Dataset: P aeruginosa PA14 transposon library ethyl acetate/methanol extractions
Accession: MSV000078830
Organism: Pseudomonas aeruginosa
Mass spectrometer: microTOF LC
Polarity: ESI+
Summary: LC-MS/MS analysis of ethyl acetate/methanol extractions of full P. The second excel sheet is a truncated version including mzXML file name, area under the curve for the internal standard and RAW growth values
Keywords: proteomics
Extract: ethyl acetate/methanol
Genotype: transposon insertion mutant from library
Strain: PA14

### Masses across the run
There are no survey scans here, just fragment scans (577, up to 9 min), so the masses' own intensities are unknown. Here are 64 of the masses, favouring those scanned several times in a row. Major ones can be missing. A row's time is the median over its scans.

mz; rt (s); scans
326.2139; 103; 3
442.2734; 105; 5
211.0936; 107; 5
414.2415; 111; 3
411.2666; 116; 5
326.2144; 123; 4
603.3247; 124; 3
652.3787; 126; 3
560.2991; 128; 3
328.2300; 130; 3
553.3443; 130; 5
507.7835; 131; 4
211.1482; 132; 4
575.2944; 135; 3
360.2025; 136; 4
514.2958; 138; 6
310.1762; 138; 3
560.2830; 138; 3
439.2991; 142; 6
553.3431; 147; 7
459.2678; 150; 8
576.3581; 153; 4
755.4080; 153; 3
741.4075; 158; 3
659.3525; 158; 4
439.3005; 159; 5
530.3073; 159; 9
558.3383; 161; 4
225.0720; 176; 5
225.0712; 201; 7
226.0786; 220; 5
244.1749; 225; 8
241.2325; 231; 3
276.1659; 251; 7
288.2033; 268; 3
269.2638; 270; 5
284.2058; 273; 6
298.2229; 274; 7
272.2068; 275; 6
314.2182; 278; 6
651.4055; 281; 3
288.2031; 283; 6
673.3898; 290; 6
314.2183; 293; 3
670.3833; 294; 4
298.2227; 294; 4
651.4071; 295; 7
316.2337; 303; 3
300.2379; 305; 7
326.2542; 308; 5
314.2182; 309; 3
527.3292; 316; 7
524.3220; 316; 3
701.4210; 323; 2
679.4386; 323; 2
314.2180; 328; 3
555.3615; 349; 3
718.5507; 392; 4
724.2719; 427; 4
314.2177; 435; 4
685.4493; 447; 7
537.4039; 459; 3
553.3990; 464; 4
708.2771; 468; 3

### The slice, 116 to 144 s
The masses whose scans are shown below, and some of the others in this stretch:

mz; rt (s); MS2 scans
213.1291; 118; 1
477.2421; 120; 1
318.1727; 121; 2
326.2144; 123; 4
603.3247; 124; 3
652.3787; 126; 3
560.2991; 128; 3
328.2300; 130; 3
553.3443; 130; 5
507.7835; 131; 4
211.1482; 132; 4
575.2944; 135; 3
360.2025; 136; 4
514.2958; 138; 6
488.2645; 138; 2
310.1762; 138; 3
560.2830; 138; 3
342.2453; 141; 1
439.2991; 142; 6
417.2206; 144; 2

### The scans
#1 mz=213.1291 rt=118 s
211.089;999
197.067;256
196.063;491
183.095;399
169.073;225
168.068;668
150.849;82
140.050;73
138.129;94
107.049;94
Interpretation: Ion formula probably C15H17O+. May be an in-source fragment. Some main peaks are unassigned, so the spectrum may be mixed.

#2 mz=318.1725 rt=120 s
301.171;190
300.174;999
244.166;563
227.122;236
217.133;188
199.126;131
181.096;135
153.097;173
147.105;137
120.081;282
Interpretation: Ion formula probably C18H24NO4+. A better scan would help confirm this. Some main peaks are unassigned, so the spectrum may be mixed.

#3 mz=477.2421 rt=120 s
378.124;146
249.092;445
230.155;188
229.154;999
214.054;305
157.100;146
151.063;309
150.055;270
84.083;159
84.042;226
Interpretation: Likely formula C20H36N4O7S ([M+H]+, ion C20H37N4O7S+). A better scan would help confirm this.
Peak assignments: 150.055: C8H8NO2+ | 157.100: C12H13+ | 214.054: C9H12NO3S+ | 229.154: C11H21N2O3+

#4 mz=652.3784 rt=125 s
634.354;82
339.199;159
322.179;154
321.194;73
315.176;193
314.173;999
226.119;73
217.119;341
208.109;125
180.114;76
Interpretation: Likely formula C30H49N7O9 ([M+H]+, ion C30H50N7O9+). Class: Polypeptides.
Peak assignments: 208.109: C10H14N3O2+ | 226.119: C10H16N3O3+ | 634.354: C30H48N7O8+ loss of H2O
Possible structures for C30H49N7O9 [M+H]+ (probability): CC(C)CC(NC(=O)C1CCCN1C(=O)C(N)CCC(N)=O)C(=O)N1CCCC1C(=O)N1CCCC1C(=O)NC(C(=O)O)C(C)O (in silico) (13%) | other (87%)

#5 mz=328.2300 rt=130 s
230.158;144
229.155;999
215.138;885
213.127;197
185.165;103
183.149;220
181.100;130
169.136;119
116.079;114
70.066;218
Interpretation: Ion formula probably C21H30NO2+. The call may need more than this one scan. Some main peaks are unassigned, so the spectrum may be mixed.

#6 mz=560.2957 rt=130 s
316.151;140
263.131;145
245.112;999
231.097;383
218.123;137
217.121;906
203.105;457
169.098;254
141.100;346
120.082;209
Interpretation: Likely formula C24H41N5O10 ([M+H]+, ion C24H42N5O10+). A better scan would help confirm this.
Peak assignments: 120.082: C8H10N+ | 169.098: C8H13N2O2+ | 217.121: C14H17O2+ | 231.097: C9H15N2O5+ | 245.112: C10H17N2O5+ | 316.151: C13H22N3O6+
Possible structures for C24H41N5O10 [M+H]+ (probability): CCC(C)C(NC(=O)C(CCC(=O)O)NC(=O)C(N)C(C)O)C(=O)N1CCCC1C(=O)NC(C(=O)O)C(C)O (in silico) (9%) | CC(C)CC(NC(=O)C(CCC(=O)O)NC(=O)C(N)C(C)O)C(=O)N1CCCC1C(=O)NC(C(=O)O)C(C)O (in silico) (5%) | other (86%)

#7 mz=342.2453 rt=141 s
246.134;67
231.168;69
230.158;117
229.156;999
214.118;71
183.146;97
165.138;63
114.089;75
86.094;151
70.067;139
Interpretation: Ion formula probably C22H32NO2+. A better scan would help confirm this.
Peak assignments: 229.156: C16H21O+ loss of C6H11NO

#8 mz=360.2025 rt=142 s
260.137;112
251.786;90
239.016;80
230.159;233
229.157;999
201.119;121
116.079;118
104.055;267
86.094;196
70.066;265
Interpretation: Ion formula probably C13H26N7O5+. The call may need more than this one scan.
Peak assignments: 70.066: C4H8N+ | 260.137: C9H18N5O4+ loss of C4H8N2O

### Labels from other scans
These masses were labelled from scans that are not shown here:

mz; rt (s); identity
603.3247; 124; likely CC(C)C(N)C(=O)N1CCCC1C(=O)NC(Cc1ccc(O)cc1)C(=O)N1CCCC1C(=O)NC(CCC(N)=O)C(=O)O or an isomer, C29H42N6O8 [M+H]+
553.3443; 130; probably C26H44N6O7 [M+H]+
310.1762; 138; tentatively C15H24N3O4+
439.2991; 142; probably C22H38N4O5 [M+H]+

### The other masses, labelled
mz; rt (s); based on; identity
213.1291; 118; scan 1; tentatively C15H17O+ (the spectrum may be mixed)
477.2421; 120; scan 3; probably C20H36N4O7S [M+H]+
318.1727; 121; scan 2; tentatively C18H24NO4+ (the spectrum may be mixed)
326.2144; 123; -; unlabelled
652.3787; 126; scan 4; probably C30H49N7O9 [M+H]+
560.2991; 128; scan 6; probably C24H41N5O10 [M+H]+
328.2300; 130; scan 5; tentatively C21H30NO2+ (the spectrum may be mixed)
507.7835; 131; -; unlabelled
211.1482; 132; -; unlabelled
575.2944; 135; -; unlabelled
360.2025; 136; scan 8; tentatively C13H26N7O5+
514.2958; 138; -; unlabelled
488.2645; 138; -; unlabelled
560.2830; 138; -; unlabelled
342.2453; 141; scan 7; tentatively C22H32NO2+
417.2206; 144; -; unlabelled